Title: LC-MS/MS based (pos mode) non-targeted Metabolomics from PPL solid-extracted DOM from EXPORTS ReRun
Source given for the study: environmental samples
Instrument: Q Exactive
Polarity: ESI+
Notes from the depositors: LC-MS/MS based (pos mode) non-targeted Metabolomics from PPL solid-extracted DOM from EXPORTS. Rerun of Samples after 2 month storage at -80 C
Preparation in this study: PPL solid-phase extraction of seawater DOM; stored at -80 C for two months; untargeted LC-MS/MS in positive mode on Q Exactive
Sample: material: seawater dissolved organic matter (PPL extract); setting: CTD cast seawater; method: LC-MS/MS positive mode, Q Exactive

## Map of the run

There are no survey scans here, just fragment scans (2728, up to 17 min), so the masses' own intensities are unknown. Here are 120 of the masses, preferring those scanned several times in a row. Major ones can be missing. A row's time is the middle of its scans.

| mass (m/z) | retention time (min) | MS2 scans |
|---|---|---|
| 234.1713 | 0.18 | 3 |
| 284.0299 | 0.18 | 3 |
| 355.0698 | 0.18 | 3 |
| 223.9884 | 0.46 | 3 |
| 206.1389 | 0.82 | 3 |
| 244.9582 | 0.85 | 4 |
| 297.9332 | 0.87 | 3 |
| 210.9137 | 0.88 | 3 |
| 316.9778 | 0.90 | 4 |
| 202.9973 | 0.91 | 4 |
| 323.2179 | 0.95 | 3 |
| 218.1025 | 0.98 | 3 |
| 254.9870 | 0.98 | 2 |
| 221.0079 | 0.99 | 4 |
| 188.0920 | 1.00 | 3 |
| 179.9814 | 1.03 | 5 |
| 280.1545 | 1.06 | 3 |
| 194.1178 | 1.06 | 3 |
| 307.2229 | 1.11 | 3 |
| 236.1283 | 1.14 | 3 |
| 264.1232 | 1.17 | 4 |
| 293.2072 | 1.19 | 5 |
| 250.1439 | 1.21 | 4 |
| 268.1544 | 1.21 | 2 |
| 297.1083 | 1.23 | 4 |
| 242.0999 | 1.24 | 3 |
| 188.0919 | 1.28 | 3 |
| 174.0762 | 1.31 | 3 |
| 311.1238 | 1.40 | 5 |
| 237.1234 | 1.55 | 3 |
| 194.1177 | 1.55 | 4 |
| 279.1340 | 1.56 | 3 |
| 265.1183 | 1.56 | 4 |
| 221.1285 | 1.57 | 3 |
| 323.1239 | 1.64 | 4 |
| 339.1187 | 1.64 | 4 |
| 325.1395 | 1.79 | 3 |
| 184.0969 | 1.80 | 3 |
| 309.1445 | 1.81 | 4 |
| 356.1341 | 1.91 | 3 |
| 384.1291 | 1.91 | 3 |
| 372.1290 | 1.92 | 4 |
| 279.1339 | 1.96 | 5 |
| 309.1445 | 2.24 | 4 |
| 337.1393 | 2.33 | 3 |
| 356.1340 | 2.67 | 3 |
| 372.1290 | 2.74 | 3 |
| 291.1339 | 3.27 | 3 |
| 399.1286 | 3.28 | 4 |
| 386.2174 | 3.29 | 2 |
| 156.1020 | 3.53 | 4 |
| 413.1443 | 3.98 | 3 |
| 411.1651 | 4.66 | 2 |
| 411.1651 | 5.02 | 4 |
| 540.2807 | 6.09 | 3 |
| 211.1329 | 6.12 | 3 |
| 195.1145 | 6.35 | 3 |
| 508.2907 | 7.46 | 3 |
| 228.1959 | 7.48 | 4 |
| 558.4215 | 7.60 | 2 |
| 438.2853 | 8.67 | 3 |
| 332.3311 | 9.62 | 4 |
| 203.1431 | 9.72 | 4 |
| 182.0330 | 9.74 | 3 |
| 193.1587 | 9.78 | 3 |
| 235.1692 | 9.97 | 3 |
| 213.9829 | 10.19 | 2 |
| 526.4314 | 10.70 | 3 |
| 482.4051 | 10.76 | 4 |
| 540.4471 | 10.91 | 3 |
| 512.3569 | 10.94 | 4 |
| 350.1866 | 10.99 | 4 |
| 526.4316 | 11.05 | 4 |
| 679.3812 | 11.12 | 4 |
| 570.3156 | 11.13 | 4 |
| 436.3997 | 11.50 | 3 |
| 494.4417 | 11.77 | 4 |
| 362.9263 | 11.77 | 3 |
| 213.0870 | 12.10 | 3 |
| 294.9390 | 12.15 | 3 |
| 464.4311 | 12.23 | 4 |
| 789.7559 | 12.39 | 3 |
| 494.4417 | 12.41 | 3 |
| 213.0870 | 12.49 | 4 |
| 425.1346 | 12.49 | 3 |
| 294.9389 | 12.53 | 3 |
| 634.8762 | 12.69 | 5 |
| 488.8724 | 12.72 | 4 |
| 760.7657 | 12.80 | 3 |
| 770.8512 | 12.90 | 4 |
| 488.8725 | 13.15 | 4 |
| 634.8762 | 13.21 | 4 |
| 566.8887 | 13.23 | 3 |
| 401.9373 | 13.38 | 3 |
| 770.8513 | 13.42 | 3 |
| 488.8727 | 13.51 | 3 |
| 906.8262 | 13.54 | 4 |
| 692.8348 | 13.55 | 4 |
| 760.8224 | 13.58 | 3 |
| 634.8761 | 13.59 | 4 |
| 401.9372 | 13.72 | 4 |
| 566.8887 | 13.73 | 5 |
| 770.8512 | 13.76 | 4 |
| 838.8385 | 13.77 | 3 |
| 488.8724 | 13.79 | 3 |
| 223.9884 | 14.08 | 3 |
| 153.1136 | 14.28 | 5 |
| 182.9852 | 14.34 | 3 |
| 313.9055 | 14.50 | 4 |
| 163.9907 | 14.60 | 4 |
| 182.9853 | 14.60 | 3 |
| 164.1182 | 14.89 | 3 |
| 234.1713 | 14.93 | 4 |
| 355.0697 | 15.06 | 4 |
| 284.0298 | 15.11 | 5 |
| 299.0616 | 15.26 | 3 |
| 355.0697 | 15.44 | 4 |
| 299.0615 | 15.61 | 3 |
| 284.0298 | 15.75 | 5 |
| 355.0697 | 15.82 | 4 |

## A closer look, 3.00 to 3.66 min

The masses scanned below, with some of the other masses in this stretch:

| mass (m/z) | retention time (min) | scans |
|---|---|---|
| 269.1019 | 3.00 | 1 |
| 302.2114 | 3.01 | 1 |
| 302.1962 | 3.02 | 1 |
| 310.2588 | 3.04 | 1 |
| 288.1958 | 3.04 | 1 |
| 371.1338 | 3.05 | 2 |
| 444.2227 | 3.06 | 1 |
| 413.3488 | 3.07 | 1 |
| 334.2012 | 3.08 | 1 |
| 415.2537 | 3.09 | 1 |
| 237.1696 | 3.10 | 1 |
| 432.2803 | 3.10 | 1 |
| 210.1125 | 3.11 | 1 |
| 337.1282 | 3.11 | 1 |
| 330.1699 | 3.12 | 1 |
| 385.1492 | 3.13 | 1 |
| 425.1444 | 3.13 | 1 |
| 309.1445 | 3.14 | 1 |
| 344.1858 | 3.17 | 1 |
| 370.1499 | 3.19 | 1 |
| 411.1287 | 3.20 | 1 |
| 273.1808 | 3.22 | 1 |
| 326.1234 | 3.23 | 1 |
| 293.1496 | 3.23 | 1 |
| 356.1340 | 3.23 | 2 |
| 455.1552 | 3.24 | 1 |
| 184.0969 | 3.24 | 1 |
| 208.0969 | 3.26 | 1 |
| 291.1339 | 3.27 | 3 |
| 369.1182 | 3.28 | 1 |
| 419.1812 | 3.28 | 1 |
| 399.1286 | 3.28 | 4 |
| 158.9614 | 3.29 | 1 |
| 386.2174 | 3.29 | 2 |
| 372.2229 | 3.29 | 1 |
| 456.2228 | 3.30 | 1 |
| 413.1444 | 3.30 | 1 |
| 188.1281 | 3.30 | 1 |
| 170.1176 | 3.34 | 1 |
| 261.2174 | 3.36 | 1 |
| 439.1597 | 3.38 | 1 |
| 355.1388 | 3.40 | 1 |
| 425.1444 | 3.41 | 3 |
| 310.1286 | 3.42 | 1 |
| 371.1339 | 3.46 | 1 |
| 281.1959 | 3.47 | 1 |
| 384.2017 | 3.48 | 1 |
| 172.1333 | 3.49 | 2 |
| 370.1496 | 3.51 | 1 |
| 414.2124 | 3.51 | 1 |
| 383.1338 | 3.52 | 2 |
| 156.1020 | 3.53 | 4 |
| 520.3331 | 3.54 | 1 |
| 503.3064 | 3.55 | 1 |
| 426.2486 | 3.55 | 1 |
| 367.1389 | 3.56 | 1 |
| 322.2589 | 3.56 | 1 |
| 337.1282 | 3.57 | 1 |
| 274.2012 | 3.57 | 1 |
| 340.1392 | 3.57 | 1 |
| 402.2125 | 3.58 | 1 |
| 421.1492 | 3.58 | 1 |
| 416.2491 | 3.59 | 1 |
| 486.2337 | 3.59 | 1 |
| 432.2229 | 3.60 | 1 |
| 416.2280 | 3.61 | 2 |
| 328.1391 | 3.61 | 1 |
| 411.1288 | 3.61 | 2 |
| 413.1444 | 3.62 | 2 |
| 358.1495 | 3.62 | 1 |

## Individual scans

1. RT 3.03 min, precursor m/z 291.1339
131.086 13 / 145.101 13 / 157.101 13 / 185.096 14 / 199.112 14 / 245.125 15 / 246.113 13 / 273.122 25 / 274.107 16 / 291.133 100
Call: Mass differences fit NH3 to 274.107, CH3NO to 246.113. By mass alone: 145.101 C11H13+, 131.086 C10H11+.

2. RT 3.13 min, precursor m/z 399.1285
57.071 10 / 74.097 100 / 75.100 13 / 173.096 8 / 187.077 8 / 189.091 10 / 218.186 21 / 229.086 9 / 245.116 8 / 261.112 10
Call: Tentative composition C18H23O10+. This scan alone may not settle the call. Much of the strong signal is not assigned to this ion.

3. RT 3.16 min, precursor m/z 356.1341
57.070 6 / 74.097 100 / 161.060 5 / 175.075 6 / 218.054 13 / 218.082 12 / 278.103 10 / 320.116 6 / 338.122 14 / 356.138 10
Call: Composition C16H22NO8+; not identified further. This scan alone may not settle the call. Estimated probability 0.97.
Annotated peaks:
  57.070 C4H9+
  74.097 C4H12N+
  161.060 C10H9O2+
  175.075 C11H11O2+
  218.082 C12H12NO3+
  278.103 C14H16NO5+ (C2H6O3 lost)
  356.138 C16H22NO8+ precursor

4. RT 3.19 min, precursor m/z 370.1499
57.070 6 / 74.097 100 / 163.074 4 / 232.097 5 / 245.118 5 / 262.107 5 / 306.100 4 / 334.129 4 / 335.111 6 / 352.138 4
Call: Tentative composition C17H24NO8+. Estimated probability 0.81.
Annotated peaks:
  57.070 C4H9+
  74.097 C4H12N+
  232.097 C13H14NO3+
  245.118 C15H17O3+
  334.129 C17H20NO6+ (2 H2O lost)

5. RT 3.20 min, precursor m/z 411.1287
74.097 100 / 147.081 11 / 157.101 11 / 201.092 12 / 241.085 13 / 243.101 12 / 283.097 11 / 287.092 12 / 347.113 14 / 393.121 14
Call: Tentative composition C19H23O10+.

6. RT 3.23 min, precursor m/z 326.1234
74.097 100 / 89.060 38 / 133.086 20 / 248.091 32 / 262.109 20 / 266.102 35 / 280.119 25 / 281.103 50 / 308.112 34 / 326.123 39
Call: C15H20NO7+; most likely C15H19NO7 as [M+H]+. No structure assigned. Estimated probability 0.91.
Annotated peaks:
  74.097 C4H12N+
  89.060 C4H9O2+
  133.086 C6H13O3+
  262.109 C14H16NO4+ (CH2O2 + H2O lost)
  266.102 C13H16NO5+ (C2H4O2 lost)
  280.119 C14H18NO5+ (CH2O2 lost)
  281.103 C14H17O6+ (CH3NO lost)
  326.123 C15H20NO7+ precursor

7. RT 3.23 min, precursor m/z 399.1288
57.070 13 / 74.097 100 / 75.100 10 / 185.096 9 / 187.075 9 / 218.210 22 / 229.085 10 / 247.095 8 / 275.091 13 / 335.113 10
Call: Tentative composition C18H23O10+. This scan alone may not settle the call. Much of the strong signal is not assigned to this ion.

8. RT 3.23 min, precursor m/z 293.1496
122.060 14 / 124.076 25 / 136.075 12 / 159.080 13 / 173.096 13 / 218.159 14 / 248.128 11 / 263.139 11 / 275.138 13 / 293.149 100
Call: Tentative composition C15H21N2O4+. This scan alone may not settle the call. Estimated probability 0.82.
Annotated peaks:
  122.060 C7H8NO+
  124.076 C7H10NO+
  136.075 C8H10NO+
  159.080 C11H11O+
  248.128 C14H18NO3+ (CH3NO lost)
  263.139 C14H19N2O3+ (CH2O lost)
  293.149 C15H21N2O4+ precursor

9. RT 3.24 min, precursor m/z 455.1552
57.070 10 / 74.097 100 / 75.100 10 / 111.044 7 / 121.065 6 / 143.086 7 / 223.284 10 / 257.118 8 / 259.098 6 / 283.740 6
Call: By mass alone: 143.086 C11H11+, 121.065 C8H9O+, 111.044 C6H7O2+, 74.097 C4H12N+, 57.070 C4H9+.

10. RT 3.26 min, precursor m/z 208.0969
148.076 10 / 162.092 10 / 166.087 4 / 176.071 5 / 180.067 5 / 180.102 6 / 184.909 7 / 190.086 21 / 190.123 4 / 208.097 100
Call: Composition C11H14NO3+; not identified further. Estimated probability 1.00.
Annotated peaks:
  148.076 C9H10NO+ (C2H4O2 lost)
  162.092 C10H12NO+ (CH2O2 lost)
  166.087 C9H12NO2+ (C2H2O lost)
  176.071 C10H10NO2+ (CH4O lost)
  180.067 C9H10NO3+ (C2H4 lost)
  180.102 C10H14NO2+ (CO lost)
  208.097 C11H14NO3+ precursor

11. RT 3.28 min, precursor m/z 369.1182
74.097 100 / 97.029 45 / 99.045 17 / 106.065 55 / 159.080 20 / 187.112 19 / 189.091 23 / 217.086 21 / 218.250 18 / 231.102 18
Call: Tentative composition C17H21O9+. Estimated probability 0.74.
Annotated peaks:
  97.029 C5H5O2+
  99.045 C5H7O2+
  159.080 C11H11O+
  187.112 C13H15O+
  189.091 C12H13O2+
  217.086 C13H13O3+
  231.102 C14H15O3+

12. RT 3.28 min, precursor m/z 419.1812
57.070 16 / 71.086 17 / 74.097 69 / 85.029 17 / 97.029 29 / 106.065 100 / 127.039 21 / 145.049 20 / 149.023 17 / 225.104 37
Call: C21H27N2O7+; most likely C21H26N2O7 as [M+H]+. No structure assigned. Estimated probability 0.76.
Annotated peaks:
  57.070 C4H9+
  71.086 C5H11+
  74.097 C4H12N+
  85.029 C4H5O2+
  97.029 C5H5O2+
  106.065 C7H8N+
  127.039 C6H7O3+
  145.049 C6H9O4+
  149.023 C8H5O3+
  225.104 C14H13N2O+

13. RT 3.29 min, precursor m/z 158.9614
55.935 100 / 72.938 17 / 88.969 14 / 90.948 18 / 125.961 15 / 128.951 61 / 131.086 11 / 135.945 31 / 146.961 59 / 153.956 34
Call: Likely salt cluster ion. Estimated probability 0.80.

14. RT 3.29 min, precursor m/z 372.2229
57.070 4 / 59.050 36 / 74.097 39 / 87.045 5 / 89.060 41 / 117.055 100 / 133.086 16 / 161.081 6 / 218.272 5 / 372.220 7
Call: Composition C15H34NO9+; not identified further. Estimated probability 0.99. Likely class: Carboxylic acids and derivatives.
Annotated peaks:
  59.050 C3H7O+
  87.045 C4H7O2+
  89.060 C4H9O2+
  117.055 C5H9O3+
  133.086 C6H13O3+
  161.081 C7H13O4+
  372.220 C15H34NO9+ precursor

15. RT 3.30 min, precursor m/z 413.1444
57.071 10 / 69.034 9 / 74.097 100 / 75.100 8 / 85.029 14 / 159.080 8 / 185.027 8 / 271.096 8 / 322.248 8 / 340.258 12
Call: Composition C19H25O10+; not identified further. This scan alone may not settle the call. Much of the strong signal is not assigned to this ion.

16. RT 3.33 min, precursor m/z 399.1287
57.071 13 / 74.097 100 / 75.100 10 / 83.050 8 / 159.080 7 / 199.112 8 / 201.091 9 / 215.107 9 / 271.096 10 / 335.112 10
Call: C18H23O10+; most likely C18H22O10 as [M+H]+. No structure assigned. Much of the strong signal is not assigned to this ion.

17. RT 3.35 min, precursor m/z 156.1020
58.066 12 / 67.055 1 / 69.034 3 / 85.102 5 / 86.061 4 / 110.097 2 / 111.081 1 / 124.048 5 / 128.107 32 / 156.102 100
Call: C8H14NO2+; most likely C8H13NO2 as [M+H]+. No structure assigned. Estimated probability 0.88.
Annotated peaks:
  58.066 C3H8N+ (C5H6O2 lost)
  67.055 C5H7+ (C3H7NO2 lost)
  69.034 C4H5O+ (C4H9NO lost)
  85.102 C6H13+ (C2HNO2 lost)
  86.061 C4H8NO+ (C4H6O lost)
  110.097 C7H12N+ (CH2O2 lost)
  111.081 C7H11O+ (CH3NO lost)
  128.107 C7H14NO+ (CO lost)
  156.102 C8H14NO2+ precursor
Possible structures for C8H13NO2 [M+H]+ (probability):
  3,3,4,4-tetramethylpyrrolidine-2,5-dione, CC1(C)C(=O)NC(=O)C1(C)C 0.12
  3-methyl-4-propan-2-ylpyrrolidine-2,5-dione, CC(C)C1C(=O)NC(=O)C1C 0.03
  none of these 0.85

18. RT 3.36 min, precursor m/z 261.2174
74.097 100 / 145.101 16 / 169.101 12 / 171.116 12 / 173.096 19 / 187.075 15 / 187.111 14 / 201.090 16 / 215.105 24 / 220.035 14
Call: By mass alone: 74.097 C4H12N+.

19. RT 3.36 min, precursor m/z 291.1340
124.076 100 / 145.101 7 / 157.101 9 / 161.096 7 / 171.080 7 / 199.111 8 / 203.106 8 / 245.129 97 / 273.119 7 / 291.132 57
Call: Candidate ion formulas, none certain: C15H19N2O4+ 0.92. Top candidate: [M+H]+ of C15H18N2O4. Under C15H19N2O4+: fragments: 245.129 C14H17N2O2+, 203.106 C13H15O2+, 171.080 C12H11O+, 161.096 C11H13O+, 157.101 C12H13+, 145.101 C11H13+, 124.076 C7H10NO+. Mass differences fit CH2O2 to 245.129.

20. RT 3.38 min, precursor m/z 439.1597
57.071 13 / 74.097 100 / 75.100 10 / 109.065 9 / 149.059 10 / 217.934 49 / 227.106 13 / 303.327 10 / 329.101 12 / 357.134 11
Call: Tentative composition C21H27O10+. This scan alone may not settle the call. Much of the strong signal is not assigned to this ion.

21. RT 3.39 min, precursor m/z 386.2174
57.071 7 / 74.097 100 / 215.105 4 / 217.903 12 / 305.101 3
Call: Tentative composition C19H32NO7+. This scan alone may not settle the call. Estimated probability 0.72.
Annotated peaks:
  57.071 C4H9+

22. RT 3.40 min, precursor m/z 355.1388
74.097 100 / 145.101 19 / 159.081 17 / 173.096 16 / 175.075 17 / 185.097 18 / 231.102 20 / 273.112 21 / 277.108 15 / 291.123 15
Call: C17H23O8+; most likely C17H22O8 as [M+H]+. No structure assigned. Estimated probability 0.93.
Annotated peaks:
  145.101 C11H13+
  159.081 C11H11O+
  173.096 C12H13O+
  175.075 C11H11O2+
  185.097 C13H13O+
  231.102 C14H15O3+
  277.108 C15H17O5+ (C2H6O3 lost)
  291.123 C16H19O5+ (CH2O2 + H2O lost)

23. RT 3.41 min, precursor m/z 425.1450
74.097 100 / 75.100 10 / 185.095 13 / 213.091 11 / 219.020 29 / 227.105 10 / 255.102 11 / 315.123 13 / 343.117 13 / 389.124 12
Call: Tentative composition C20H25O10+. This scan alone may not settle the call. Much of the strong signal is not assigned to this ion.

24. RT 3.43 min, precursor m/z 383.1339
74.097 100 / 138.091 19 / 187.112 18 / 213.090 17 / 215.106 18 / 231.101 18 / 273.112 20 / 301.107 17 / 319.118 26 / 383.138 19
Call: C18H23O9+; most likely C18H22O9 as [M+H]+. No structure assigned. Estimated probability 0.90.
Annotated peaks:
  187.112 C13H15O+
  273.112 C16H17O4+
  301.107 C17H17O5+
  319.118 C17H19O6+ (CH2O2 + H2O lost)
  383.138 C18H23O9+ precursor

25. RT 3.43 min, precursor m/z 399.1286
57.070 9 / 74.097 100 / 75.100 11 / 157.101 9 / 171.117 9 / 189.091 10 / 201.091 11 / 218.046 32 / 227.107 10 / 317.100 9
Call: Tentative composition C18H23O10+. This scan alone may not settle the call. Much of the strong signal is not assigned to this ion.

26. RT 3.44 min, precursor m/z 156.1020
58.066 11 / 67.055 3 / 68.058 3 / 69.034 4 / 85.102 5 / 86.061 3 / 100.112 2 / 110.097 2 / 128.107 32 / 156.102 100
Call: C8H14NO2+; most likely C8H13NO2 as [M+H]+. No structure assigned. Estimated probability 0.88.
Annotated peaks:
  58.066 C3H8N+ (C5H6O2 lost)
  67.055 C5H7+ (C3H7NO2 lost)
  69.034 C4H5O+ (C4H9NO lost)
  85.102 C6H13+ (C2HNO2 lost)
  86.061 C4H8NO+ (C4H6O lost)
  100.112 C6H14N+ (C2O2 lost)
  110.097 C7H12N+ (CH2O2 lost)
  128.107 C7H14NO+ (CO lost)
  156.102 C8H14NO2+ precursor
Possible structures for C8H13NO2 [M+H]+ (probability):
  3,3,4,4-tetramethylpyrrolidine-2,5-dione, CC1(C)C(=O)NC(=O)C1(C)C 0.12
  3-methyl-4-propan-2-ylpyrrolidine-2,5-dione, CC(C)C1C(=O)NC(=O)C1C 0.03
  none of these 0.85

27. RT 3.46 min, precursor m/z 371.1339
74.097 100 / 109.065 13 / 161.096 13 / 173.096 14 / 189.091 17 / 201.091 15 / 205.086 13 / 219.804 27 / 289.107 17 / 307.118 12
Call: Tentative composition C17H23O9+. Estimated probability 0.84.
Annotated peaks:
  109.065 C7H9O+
  161.096 C11H13O+
  173.096 C12H13O+
  189.091 C12H13O2+
  201.091 C13H13O2+
  205.086 C12H13O3+
  289.107 C16H17O5+
  307.118 C16H19O6+ (CH2O2 + H2O lost)

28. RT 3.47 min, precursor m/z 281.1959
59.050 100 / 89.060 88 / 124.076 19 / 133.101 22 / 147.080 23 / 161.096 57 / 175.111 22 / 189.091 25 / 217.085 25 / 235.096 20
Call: C13H29O6+; most likely C13H28O6 as [M+H]+. No structure assigned. Estimated probability 0.96.
Annotated peaks:
  59.050 C3H7O+
  89.060 C4H9O2+
  133.101 C10H13+
  147.080 C10H11O+

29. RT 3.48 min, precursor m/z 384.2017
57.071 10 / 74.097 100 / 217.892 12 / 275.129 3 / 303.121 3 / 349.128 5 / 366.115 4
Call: Tentative composition C19H30NO7+. Estimated probability 0.63.
Annotated peaks:
  57.071 C4H9+
  74.097 C4H12N+

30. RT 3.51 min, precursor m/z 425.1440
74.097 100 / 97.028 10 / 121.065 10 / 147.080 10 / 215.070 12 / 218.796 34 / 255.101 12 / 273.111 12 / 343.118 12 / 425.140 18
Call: Tentative composition C20H25O10+. This scan alone may not settle the call. Much of the strong signal is not assigned to this ion.

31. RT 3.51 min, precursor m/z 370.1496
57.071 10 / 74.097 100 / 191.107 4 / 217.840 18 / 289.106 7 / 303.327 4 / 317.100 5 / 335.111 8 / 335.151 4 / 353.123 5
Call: Tentative composition C17H24NO8+. Estimated probability 0.81.
Annotated peaks:
  57.071 C4H9+
  74.097 C4H12N+

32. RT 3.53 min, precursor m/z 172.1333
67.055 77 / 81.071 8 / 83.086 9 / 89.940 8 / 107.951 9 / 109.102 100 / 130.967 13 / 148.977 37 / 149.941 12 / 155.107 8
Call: C9H18NO2+; most likely C9H14O2 as [M+NH4]+. No structure assigned. Estimated probability 0.89.
Annotated peaks:
  67.055 C5H7+
  81.071 C6H9+ (C3H9NO2 lost)
  83.086 C6H11+ (C3H7NO2 lost)
  109.102 C8H13+ (CH5NO2 lost)
  155.107 C9H15O2+ (NH3 lost)

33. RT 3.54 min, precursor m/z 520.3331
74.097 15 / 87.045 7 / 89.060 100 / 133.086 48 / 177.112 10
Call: Composition C22H50NO12+; not identified further. Estimated probability 0.98.
Annotated peaks:
  87.045 C4H7O2+
  89.060 C4H9O2+
  133.086 C6H13O3+
  177.112 C8H17O4+

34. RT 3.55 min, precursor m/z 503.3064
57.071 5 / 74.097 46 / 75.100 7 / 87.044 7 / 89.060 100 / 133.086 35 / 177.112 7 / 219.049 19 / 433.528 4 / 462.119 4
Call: Tentatively undecaethylene glycol, OCCOCCOCCOCCOCCOCCOCCOCCOCCOCCOCCO (C22H46O12, [M+H]+). Another ion of the same compound would help confirm this. Estimated probability 0.57.
Annotated peaks:
  57.071 C4H9+
  87.044 C4H7O2+
  89.060 C4H9O2+
  133.086 C6H13O3+
  177.112 C8H17O4+

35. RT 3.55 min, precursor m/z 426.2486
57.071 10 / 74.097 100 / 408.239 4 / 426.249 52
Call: The ion is best explained as C22H36NO7+.
Annotated peaks:
  57.071 C4H9+
  74.097 C4H12N+
  426.249 C22H36NO7+ precursor

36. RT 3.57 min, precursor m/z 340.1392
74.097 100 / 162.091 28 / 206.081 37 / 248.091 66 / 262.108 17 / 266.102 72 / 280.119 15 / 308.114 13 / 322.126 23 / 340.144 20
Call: C16H22NO7+; most likely C16H21NO7 as [M+H]+. No structure assigned. Estimated probability 0.91.
Annotated peaks:
  74.097 C4H12N+
  162.091 C10H12NO+
  206.081 C11H12NO3+
  262.108 C14H16NO4+ (C2H6O3 lost)
  266.102 C13H16NO5+ (C3H6O2 lost)
  280.119 C14H18NO5+ (C2H4O2 lost)
  308.114 C15H18NO6+ (CH4O lost)
  340.144 C16H22NO7+ precursor

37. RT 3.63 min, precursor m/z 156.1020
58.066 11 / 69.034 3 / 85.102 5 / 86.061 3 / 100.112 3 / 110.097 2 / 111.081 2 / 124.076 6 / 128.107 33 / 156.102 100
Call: C8H14NO2+; most likely C8H13NO2 as [M+H]+. No structure assigned. Estimated probability 0.88.
Annotated peaks:
  58.066 C3H8N+ (C5H6O2 lost)
  69.034 C4H5O+ (C4H9NO lost)
  85.102 C6H13+ (C2HNO2 lost)
  86.061 C4H8NO+ (C4H6O lost)
  100.112 C6H14N+ (C2O2 lost)
  110.097 C7H12N+ (CH2O2 lost)
  111.081 C7H11O+ (CH3NO lost)
  124.076 C7H10NO+ (CH4O lost)
  128.107 C7H14NO+ (CO lost)
  156.102 C8H14NO2+ precursor
Possible structures for C8H13NO2 [M+H]+ (probability):
  3,3,4,4-tetramethylpyrrolidine-2,5-dione, CC1(C)C(=O)NC(=O)C1(C)C 0.12
  3-methyl-4-propan-2-ylpyrrolidine-2,5-dione, CC(C)C1C(=O)NC(=O)C1C 0.03
  none of these 0.85

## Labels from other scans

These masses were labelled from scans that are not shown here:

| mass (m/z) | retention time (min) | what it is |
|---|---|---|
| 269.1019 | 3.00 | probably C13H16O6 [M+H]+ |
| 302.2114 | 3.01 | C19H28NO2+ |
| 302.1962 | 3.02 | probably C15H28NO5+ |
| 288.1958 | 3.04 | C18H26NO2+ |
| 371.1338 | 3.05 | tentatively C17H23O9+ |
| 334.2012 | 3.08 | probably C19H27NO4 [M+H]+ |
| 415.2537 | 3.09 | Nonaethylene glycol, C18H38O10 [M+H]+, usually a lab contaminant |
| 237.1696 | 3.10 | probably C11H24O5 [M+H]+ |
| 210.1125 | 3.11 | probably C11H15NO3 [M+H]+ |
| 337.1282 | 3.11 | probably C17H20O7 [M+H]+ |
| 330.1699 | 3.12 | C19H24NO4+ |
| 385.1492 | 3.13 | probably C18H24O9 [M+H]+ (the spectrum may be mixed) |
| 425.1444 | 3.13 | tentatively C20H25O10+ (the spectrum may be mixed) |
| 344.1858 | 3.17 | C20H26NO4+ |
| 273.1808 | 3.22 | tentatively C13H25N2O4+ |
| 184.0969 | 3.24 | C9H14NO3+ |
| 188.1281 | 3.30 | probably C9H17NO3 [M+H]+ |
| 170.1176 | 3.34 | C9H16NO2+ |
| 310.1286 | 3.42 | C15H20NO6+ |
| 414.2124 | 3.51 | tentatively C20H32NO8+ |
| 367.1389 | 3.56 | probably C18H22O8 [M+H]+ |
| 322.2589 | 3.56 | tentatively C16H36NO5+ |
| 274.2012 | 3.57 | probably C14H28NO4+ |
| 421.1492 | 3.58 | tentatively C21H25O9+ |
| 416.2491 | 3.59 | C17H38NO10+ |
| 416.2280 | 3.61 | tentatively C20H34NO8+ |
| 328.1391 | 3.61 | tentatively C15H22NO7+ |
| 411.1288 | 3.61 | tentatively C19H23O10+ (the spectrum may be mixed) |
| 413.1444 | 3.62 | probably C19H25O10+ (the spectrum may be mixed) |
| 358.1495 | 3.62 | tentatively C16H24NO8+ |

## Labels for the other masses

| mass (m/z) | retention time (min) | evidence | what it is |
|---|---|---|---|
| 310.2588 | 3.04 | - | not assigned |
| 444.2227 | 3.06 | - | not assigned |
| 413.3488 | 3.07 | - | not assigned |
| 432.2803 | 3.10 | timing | probably [M+NH4]+ of the molecule that gives 415.2537 (Nonaethylene glycol), usually a lab contaminant |
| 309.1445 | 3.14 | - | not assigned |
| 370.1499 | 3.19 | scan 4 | tentatively C17H24NO8+ |
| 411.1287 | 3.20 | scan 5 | tentatively C19H23O10+ |
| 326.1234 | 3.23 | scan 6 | probably C15H19NO7 [M+H]+ |
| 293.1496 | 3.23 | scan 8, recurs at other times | tentatively C15H21N2O4+ (perhaps background, or a peak's tail) |
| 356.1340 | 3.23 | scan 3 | probably C16H22NO8+ |
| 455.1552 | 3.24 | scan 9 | not assigned |
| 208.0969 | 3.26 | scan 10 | C11H14NO3+ |
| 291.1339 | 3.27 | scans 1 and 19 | not assigned |
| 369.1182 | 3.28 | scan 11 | tentatively C17H21O9+ |
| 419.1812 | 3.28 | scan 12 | probably C21H26N2O7 [M+H]+ |
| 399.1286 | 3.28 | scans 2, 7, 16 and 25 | probably C18H22O10 [M+H]+ (the spectrum may be mixed) |
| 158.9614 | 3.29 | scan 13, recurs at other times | probably a salt cluster ion (perhaps background, or a peak's tail) |
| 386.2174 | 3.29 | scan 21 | tentatively C19H32NO7+ |
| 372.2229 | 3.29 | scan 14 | C15H34NO9+ |
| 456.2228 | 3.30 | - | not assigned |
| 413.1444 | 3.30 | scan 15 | probably C19H25O10+ (the spectrum may be mixed) |
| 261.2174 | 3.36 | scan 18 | not assigned |
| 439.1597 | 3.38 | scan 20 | tentatively C21H27O10+ (the spectrum may be mixed) |
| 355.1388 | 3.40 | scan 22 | probably C17H22O8 [M+H]+ |
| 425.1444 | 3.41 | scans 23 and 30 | tentatively C20H25O10+ (the spectrum may be mixed) |
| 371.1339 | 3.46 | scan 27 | tentatively C17H23O9+ |
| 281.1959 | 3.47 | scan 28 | probably C13H28O6 [M+H]+ |
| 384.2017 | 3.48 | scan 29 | tentatively C19H30NO7+ |
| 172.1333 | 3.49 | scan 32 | probably C9H14O2 [M+NH4]+ |
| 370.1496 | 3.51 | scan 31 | tentatively C17H24NO8+ |
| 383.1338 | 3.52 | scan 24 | probably C18H22O9 [M+H]+ |
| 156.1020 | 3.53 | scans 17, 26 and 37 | probably C8H13NO2 [M+H]+ |
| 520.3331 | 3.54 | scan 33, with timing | probably [M+NH4]+ of the molecule that gives 503.3064 (tentatively undecaethylene glycol), usually a lab contaminant |
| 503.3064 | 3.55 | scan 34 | tentatively undecaethylene glycol, C22H46O12 [M+H]+, usually a lab contaminant |
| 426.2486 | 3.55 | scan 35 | C22H36NO7+ |
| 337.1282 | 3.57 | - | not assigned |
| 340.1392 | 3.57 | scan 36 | probably C16H21NO7 [M+H]+ |
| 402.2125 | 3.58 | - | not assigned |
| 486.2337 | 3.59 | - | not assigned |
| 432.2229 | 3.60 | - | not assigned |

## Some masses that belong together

- At 3.09 min, 2 masses probably come from one molecule, Nonaethylene glycol (C18H38O10), usually a lab contaminant: 415.2537 [M+H]+ and 432.2803 [M+NH4]+.
- At 3.55 min, 2 masses probably come from one molecule, tentatively undecaethylene glycol (C22H46O12), usually a lab contaminant: 503.3064 [M+H]+ and 520.3331 [M+NH4]+.